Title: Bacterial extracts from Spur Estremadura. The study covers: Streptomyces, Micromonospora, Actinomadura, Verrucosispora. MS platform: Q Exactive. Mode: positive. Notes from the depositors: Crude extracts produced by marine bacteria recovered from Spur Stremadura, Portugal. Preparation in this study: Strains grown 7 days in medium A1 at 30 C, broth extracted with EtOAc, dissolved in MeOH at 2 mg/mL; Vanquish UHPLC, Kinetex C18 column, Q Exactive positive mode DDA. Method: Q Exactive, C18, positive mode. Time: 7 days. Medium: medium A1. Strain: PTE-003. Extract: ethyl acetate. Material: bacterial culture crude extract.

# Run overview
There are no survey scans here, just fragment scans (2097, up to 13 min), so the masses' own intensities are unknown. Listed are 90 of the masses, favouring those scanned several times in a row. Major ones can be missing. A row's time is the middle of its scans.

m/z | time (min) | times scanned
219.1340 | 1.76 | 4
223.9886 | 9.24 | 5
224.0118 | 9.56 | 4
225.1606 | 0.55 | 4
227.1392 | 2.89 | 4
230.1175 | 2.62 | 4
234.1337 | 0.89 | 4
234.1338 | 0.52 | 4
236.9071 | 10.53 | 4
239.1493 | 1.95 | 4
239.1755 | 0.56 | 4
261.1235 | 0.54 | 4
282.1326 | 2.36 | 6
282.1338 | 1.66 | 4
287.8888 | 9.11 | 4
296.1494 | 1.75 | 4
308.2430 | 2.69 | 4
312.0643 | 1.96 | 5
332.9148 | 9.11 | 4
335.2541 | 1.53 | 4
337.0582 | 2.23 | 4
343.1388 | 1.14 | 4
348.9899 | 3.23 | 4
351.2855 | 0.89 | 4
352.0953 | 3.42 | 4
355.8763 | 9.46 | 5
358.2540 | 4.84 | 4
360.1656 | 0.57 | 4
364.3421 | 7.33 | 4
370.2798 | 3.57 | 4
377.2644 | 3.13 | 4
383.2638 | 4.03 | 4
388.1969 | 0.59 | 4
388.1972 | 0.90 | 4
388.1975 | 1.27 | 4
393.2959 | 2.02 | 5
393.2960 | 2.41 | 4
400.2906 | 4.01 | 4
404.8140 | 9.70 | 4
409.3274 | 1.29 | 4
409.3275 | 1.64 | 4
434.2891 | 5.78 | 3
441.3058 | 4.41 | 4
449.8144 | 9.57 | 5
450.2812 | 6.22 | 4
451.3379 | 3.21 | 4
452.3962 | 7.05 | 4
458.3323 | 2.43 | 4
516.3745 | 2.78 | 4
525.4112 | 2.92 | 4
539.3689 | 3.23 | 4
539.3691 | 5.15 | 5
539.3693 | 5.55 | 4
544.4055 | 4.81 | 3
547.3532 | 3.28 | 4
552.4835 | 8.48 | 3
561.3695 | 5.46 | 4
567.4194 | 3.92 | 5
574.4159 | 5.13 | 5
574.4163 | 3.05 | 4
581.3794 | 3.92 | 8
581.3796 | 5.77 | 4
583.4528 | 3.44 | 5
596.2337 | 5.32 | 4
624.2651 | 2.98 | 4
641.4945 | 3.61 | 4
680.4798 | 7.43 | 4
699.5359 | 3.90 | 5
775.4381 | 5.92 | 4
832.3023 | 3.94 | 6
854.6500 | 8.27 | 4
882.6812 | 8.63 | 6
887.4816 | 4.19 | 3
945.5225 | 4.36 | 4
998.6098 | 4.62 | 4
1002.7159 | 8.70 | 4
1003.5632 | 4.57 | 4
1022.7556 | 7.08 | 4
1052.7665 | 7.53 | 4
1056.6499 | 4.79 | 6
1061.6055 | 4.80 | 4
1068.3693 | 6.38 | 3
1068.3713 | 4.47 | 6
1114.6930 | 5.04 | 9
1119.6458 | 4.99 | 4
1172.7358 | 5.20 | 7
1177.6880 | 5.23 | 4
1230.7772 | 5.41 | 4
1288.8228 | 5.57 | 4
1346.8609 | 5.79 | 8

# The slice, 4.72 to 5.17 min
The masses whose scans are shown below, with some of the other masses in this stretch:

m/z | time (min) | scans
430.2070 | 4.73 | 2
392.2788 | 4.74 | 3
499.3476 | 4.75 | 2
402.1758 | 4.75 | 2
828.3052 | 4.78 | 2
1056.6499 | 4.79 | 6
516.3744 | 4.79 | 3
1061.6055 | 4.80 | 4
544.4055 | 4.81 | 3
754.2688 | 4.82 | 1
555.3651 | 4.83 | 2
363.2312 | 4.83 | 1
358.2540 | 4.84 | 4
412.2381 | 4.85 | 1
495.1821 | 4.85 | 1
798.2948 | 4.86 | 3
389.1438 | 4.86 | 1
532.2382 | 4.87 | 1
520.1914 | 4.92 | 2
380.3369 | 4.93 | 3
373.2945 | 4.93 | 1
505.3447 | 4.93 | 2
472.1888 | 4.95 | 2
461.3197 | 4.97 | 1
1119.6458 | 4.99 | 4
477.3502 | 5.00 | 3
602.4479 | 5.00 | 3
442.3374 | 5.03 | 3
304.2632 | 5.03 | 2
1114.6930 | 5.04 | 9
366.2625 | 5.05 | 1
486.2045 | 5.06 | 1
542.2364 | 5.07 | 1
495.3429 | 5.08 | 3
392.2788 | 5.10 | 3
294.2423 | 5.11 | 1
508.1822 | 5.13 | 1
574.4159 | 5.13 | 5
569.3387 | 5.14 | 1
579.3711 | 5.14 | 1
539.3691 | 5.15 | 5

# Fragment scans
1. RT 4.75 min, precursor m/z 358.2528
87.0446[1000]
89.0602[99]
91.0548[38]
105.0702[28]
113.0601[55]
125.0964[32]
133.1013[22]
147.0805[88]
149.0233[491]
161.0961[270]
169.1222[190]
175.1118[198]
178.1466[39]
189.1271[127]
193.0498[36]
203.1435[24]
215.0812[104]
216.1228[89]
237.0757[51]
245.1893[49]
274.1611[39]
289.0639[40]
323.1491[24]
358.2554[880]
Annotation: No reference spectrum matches. No confident formula. Fragments with one fitting formula: 89.0602 C4H9O2+, 87.0446 C4H7O2+.

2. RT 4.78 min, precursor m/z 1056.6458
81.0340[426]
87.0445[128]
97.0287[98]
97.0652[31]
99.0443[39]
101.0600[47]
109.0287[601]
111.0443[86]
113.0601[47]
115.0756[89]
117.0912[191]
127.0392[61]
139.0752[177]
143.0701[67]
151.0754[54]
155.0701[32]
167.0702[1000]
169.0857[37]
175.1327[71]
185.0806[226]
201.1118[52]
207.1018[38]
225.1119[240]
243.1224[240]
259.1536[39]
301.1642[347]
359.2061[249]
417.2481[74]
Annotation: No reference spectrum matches. No confident formula. Fragments with one fitting formula: 87.0445 C4H7O2+, 81.0340 C5H5O+.

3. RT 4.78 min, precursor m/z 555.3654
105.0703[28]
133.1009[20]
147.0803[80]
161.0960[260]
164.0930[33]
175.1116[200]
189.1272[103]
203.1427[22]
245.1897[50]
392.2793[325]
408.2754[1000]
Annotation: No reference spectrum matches. Formula candidates: C29H51N2O8+ 0.15.

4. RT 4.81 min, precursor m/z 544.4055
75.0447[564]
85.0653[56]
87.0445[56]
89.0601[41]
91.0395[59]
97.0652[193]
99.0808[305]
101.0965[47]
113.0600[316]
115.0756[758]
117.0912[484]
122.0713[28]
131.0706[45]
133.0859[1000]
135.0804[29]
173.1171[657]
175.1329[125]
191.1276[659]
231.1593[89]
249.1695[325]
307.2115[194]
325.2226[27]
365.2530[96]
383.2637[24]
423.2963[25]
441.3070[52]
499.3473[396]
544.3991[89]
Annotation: C26H58NO10+; most likely C26H54O10 as [M+NH4]+. No structure assigned. Confidence 0.86.
Peaks:
  m/z 499.3473 C24H51O10+ (loss of C2H7N)
  m/z 441.3070 C21H45O9+
  m/z 249.1695 C12H25O5+
  m/z 231.1593 C12H23O4+
  m/z 191.1276 C9H19O4+
  m/z 175.1329 C9H19O3+
  m/z 173.1171 C9H17O3+
  m/z 133.0859 C6H13O3+
  m/z 131.0706 C6H11O3+
  m/z 117.0912 C6H13O2+
  m/z 115.0756 C6H11O2+
  m/z 113.0600 C6H9O2+
  m/z 101.0965 C6H13O+
  m/z 99.0808 C6H11O+
  m/z 97.0652 C6H9O+
  m/z 91.0395 C3H7O3+
  m/z 89.0601 C4H9O2+
  m/z 87.0445 C4H7O2+
  m/z 85.0653 C5H9O+
  m/z 75.0447 C3H7O2+

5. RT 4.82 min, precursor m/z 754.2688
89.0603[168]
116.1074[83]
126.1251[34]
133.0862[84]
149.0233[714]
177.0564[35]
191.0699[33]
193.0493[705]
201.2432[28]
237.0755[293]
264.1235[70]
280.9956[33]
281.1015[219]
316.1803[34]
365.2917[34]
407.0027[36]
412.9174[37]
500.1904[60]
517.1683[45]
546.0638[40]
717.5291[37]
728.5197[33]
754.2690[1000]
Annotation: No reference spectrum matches. Formula candidates: C38H44NO15+ 0.14. Fragments with one fitting formula: 89.0603 C4H9O2+.

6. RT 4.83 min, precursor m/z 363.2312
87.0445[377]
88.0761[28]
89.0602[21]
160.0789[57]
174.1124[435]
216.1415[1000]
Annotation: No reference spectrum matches. Formula candidates: C17H35N2O4S+ 0.26. Fragments with one fitting formula: 87.0445 C4H7O2+.

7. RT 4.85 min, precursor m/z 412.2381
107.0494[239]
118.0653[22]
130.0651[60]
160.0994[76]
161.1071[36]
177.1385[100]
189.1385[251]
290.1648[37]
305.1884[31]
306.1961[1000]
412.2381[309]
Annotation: Best ion formula, uncertain: C27H30N3O+. Confidence 0.63.
Peaks:
  m/z 412.2381 C27H30N3O+ precursor
  m/z 306.1961 C20H24N3+
  m/z 189.1385 C12H17N2+
  m/z 177.1385 C11H17N2+
  m/z 130.0651 C9H8N+
  m/z 107.0494 C7H7O+
Candidates for C27H29N3O [M+H]+, with the chance of each:
  O=C(CN1CCN(Cc2ccccc2)CC1)N1c2ccccc2CCc2ccccc21: 12%
  something else: 88%

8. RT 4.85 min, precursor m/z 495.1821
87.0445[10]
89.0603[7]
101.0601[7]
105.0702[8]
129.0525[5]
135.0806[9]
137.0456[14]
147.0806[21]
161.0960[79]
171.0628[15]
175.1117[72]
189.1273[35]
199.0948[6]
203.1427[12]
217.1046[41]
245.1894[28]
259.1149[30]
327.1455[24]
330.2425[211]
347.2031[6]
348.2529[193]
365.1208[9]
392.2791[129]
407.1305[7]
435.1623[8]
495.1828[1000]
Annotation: Ion formula C22H32NaO11+; adduct and structure open. This ion alone may not settle the call.

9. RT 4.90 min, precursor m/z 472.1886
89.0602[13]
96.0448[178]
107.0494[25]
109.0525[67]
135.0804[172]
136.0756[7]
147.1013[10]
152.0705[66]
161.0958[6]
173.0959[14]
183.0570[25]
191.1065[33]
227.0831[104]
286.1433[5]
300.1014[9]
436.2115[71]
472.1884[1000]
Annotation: Best ion formula, uncertain: C26H31ClNO5+. Confidence 0.58.
Peaks:
  m/z 472.1884 C26H31ClNO5+ precursor
  m/z 436.2115 C26H30NO5+ (loss of HCl)
  m/z 300.1014 C14H19ClNO4+
  m/z 227.0831 C12H16ClO2+
  m/z 191.1065 C12H15O2+
  m/z 183.0570 C10H12ClO+
  m/z 173.0959 C12H13O+
  m/z 152.0705 C8H10NO2+
  m/z 147.1013 C7H15O3+
  m/z 135.0804 C9H11O+
  m/z 109.0525 C6H7NO+•
  m/z 107.0494 C7H7O+
  m/z 96.0448 C5H6NO+

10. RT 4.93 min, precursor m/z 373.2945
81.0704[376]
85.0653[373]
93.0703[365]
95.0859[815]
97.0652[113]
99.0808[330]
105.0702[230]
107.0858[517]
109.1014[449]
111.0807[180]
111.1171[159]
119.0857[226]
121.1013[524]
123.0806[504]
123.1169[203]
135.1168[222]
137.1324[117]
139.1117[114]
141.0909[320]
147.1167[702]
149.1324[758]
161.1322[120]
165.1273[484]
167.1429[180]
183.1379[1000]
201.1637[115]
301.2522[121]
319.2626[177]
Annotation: Best ion formula, uncertain: C21H41O5+. Confidence 0.65.
Peaks:
  m/z 319.2626 C21H35O2+ (loss of 3 H2O)
  m/z 301.2522 C21H33O+
  m/z 201.1637 C15H21+
  m/z 183.1379 C11H19O2+
  m/z 167.1429 C11H19O+
  m/z 165.1273 C11H17O+
  m/z 161.1322 C12H17+
  m/z 149.1324 C11H17+
  m/z 147.1167 C11H15+
  m/z 141.0909 C8H13O2+
  m/z 139.1117 C9H15O+
  m/z 137.1324 C10H17+
  m/z 135.1168 C10H15+
  m/z 123.1169 C9H15+
  m/z 123.0806 C8H11O+
  m/z 121.1013 C9H13+
  m/z 119.0857 C9H11+
  m/z 111.1171 C8H15+
  m/z 111.0807 C7H11O+
  m/z 109.1014 C8H13+
  m/z 107.0858 C8H11+
  m/z 105.0702 C8H9+
  m/z 99.0808 C6H11O+
  m/z 97.0652 C6H9O+
  m/z 95.0859 C7H11+
  m/z 93.0703 C7H9+
  m/z 85.0653 C5H9O+
  m/z 81.0704 C6H9+

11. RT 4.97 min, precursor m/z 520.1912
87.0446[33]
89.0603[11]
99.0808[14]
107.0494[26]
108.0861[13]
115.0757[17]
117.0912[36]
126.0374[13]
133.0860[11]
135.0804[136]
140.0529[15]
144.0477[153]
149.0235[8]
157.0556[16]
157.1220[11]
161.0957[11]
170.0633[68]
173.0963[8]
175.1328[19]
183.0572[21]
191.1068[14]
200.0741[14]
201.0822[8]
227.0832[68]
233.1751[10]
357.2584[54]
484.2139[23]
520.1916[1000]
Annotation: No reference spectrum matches. No confident formula. Neutral losses: HCl to 484.2139. Fragments with one fitting formula: 89.0603 C4H9O2+, 87.0446 C4H7O2+.

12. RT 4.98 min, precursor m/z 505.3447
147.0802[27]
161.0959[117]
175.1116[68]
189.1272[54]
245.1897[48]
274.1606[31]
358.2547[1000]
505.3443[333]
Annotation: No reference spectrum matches. Formula candidates: C32H45N2O3+ 0.10.

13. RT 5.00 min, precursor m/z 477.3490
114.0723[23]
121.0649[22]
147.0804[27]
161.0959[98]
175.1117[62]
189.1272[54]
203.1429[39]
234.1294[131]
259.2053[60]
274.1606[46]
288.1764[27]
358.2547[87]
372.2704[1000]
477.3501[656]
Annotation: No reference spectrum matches. Formula candidates: C31H45N2O2+ 0.26.

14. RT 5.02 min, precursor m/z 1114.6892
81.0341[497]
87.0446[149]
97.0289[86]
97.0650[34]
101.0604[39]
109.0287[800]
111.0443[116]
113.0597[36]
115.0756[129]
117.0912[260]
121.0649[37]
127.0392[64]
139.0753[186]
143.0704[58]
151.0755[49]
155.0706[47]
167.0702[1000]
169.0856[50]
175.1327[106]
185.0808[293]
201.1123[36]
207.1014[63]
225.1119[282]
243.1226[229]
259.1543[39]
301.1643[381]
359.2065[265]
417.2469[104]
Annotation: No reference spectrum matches. No confident formula. Fragments with one fitting formula: 87.0446 C4H7O2+, 81.0341 C5H5O+.

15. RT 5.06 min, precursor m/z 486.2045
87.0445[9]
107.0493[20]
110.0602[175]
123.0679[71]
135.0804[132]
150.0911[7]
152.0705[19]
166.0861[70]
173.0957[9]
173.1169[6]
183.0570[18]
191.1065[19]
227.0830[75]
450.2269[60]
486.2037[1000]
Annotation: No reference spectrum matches. No confident formula. Neutral losses: HCl to 450.2269. Fragments with one fitting formula: 87.0445 C4H7O2+.

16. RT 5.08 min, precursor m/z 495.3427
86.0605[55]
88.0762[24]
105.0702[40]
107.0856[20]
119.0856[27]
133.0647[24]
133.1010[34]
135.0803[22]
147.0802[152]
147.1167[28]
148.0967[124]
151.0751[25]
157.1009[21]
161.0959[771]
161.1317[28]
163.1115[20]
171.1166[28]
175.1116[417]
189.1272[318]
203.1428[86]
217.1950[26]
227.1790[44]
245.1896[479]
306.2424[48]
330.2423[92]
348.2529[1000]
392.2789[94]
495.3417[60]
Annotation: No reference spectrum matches. Formula candidates: C27H47N2O6+ 0.33. Fragments with one fitting formula: 148.0967 C6H14NO3+, 86.0605 C4H8NO+.

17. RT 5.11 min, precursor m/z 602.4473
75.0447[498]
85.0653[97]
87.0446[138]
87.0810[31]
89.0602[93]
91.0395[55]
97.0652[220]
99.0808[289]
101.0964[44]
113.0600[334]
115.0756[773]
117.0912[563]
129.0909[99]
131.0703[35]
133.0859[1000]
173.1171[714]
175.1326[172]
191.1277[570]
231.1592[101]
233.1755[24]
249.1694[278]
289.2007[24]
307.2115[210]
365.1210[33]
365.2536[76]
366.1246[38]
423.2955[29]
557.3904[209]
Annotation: Best ion formula, uncertain: C29H64NO11+. Confidence 0.53.
Peaks:
  m/z 557.3904 C27H57O11+ (loss of C2H7N)
  m/z 307.2115 C15H31O6+
  m/z 249.1694 C12H25O5+
  m/z 231.1592 C12H23O4+
  m/z 191.1277 C9H19O4+
  m/z 175.1326 C9H19O3+
  m/z 173.1171 C9H17O3+
  m/z 133.0859 C6H13O3+
  m/z 129.0909 C7H13O2+
  m/z 117.0912 C6H13O2+
  m/z 115.0756 C6H11O2+
  m/z 113.0600 C6H9O2+
  m/z 101.0964 C6H13O+
  m/z 99.0808 C6H11O+
  m/z 97.0652 C6H9O+
  m/z 91.0395 C3H7O3+
  m/z 89.0602 C4H9O2+
  m/z 87.0446 C4H7O2+
  m/z 85.0653 C5H9O+
  m/z 75.0447 C3H7O2+

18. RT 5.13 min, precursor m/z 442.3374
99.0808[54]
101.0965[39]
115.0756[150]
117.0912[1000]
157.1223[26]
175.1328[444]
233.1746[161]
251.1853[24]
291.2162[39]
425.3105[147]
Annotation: Likely PPG (7), CC(O)COC(C)COC(C)COC(C)COC(C)COC(C)COC(C)CO (C21H44O8, [M+NH4]+). Confidence 0.76.
Peaks:
  m/z 425.3105 C21H45O8+ (loss of NH3)
  m/z 233.1746 C12H25O4+
  m/z 175.1328 C9H19O3+
  m/z 117.0912 C6H13O2+
  m/z 115.0756 C6H11O2+
  m/z 99.0808 C6H11O+
Candidates for C21H44O8 [M+NH4]+, with the chance of each:
  PPG (7), CC(O)COC(C)COC(C)COC(C)COC(C)COC(C)COC(C)CO: 76%
  CC(O)COCC(C)OCC(C)OCC(C)OCC(C)OCC(C)OCC(C)O: 4%
  something else: 20%

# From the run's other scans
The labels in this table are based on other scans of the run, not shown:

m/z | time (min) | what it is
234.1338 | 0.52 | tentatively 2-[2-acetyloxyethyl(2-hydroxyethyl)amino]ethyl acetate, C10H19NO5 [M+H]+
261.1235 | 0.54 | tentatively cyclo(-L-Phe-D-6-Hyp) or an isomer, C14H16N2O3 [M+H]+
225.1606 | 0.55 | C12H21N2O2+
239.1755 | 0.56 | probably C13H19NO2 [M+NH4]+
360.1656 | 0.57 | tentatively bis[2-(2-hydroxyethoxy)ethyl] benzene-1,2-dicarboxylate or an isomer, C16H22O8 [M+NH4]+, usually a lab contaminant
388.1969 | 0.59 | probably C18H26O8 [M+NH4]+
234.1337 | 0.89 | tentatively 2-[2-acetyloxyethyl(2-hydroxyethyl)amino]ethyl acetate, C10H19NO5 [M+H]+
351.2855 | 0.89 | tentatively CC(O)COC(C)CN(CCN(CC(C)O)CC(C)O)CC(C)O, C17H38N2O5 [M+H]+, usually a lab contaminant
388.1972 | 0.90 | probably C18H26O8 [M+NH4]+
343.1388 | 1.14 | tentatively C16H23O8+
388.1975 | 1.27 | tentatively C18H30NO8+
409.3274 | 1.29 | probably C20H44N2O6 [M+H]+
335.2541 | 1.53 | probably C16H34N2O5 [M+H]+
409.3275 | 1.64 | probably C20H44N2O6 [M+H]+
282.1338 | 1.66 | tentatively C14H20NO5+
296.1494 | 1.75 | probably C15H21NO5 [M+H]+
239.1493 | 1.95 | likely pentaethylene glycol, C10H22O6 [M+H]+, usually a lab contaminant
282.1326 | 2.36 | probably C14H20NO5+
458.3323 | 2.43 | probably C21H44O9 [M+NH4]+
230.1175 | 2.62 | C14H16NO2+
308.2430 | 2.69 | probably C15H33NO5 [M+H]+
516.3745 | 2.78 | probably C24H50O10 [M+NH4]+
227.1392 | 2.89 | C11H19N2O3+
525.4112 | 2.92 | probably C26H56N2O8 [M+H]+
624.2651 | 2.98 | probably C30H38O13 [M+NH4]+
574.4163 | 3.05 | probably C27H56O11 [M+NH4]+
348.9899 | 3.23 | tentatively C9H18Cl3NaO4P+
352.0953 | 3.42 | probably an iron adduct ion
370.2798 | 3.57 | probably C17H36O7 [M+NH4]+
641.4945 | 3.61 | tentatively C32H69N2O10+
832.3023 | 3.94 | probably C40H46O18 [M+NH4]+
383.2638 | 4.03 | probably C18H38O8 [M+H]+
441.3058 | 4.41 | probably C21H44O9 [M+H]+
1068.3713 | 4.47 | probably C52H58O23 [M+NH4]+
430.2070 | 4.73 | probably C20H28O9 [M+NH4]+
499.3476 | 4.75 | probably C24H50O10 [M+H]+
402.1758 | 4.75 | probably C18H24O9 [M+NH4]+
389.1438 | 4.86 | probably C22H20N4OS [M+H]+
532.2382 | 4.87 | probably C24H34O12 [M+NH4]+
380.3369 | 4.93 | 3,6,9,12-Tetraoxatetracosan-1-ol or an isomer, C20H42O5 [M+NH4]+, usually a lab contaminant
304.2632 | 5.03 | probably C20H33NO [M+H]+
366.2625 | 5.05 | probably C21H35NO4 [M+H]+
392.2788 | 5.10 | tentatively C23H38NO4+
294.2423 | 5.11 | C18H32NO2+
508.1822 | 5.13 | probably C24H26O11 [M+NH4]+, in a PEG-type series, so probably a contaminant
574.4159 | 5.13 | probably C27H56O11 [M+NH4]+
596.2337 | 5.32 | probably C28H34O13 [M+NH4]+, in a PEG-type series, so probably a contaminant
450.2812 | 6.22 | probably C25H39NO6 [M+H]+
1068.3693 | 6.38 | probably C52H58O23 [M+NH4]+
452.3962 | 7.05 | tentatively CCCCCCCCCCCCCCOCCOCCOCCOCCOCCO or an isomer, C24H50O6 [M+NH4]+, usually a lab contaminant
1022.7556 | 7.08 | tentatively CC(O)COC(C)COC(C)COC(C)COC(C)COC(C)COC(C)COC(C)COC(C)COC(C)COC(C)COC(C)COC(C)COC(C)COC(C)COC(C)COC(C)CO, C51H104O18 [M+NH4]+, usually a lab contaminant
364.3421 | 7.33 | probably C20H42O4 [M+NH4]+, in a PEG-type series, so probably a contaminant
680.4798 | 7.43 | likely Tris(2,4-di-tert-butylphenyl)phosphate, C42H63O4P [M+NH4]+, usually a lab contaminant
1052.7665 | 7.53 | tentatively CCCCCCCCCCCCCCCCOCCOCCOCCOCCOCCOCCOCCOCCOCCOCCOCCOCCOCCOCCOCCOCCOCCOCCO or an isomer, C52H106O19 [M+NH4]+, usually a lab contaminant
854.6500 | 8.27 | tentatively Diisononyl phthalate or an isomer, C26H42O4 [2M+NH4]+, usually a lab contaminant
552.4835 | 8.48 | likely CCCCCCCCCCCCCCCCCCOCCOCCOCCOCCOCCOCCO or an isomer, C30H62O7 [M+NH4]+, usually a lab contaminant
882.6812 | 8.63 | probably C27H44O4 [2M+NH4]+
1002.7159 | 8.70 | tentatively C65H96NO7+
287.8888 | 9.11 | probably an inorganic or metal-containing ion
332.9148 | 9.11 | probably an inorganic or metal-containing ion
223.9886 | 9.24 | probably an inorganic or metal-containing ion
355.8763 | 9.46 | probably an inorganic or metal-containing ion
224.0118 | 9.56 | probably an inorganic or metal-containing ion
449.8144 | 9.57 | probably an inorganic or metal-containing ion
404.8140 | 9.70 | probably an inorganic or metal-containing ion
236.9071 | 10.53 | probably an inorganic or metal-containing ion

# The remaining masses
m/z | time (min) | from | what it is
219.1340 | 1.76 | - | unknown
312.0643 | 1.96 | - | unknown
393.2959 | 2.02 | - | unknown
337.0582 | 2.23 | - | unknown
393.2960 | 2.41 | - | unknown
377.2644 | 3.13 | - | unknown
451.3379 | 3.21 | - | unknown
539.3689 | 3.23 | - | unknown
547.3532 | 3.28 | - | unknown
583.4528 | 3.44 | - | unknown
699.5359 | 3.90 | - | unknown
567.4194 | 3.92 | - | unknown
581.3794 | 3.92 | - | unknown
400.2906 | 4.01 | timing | probably [M+NH4]+ of the molecule that gives 383.2638 (C18H38O8)
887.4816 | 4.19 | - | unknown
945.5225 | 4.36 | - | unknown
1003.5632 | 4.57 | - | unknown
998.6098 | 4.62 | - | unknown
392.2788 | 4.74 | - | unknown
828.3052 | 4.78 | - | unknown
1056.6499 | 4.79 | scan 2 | unknown
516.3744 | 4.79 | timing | probably [M+NH4]+ of the molecule that gives 499.3476 (C24H50O10)
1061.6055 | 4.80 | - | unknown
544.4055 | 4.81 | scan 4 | probably C26H54O10 [M+NH4]+
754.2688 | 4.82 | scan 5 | unknown
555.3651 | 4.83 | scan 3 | unknown
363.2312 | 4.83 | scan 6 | unknown
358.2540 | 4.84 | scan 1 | unknown
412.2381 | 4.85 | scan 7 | tentatively C27H30N3O+
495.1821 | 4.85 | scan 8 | probably C22H32NaO11+
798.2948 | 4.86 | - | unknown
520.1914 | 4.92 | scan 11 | unknown
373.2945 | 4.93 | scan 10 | tentatively C21H41O5+
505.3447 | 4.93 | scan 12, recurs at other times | unknown (perhaps background, or a peak's tail)
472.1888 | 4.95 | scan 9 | tentatively C26H31ClNO5+
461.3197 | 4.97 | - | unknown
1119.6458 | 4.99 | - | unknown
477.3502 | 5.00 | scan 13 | unknown
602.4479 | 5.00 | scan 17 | tentatively C29H64NO11+
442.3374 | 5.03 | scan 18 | likely PPG (7), C21H44O8 [M+NH4]+, usually a lab contaminant
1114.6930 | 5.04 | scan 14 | unknown
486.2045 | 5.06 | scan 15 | unknown
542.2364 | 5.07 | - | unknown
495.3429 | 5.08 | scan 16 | unknown
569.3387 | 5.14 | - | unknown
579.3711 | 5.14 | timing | probably [M+Na]+ of the molecule that gives 574.4159 (C27H56O11)
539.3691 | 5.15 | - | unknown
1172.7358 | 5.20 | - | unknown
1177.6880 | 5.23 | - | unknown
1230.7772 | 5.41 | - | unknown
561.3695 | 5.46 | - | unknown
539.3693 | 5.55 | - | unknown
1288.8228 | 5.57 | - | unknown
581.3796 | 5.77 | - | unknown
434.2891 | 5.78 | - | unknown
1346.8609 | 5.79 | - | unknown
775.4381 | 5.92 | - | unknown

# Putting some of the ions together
- At 4.03 min, 2 masses probably come from one molecule, C18H38O8: 383.2638 [M+H]+ and 400.2906 [M+NH4]+.
- At 4.75 min, 2 masses probably come from one molecule, C24H50O10: 499.3476 [M+H]+ and 516.3744 [M+NH4]+.
- At 5.13 min, 2 masses probably come from one molecule, C27H56O11: 574.4159 [M+NH4]+ and 579.3711 [M+Na]+.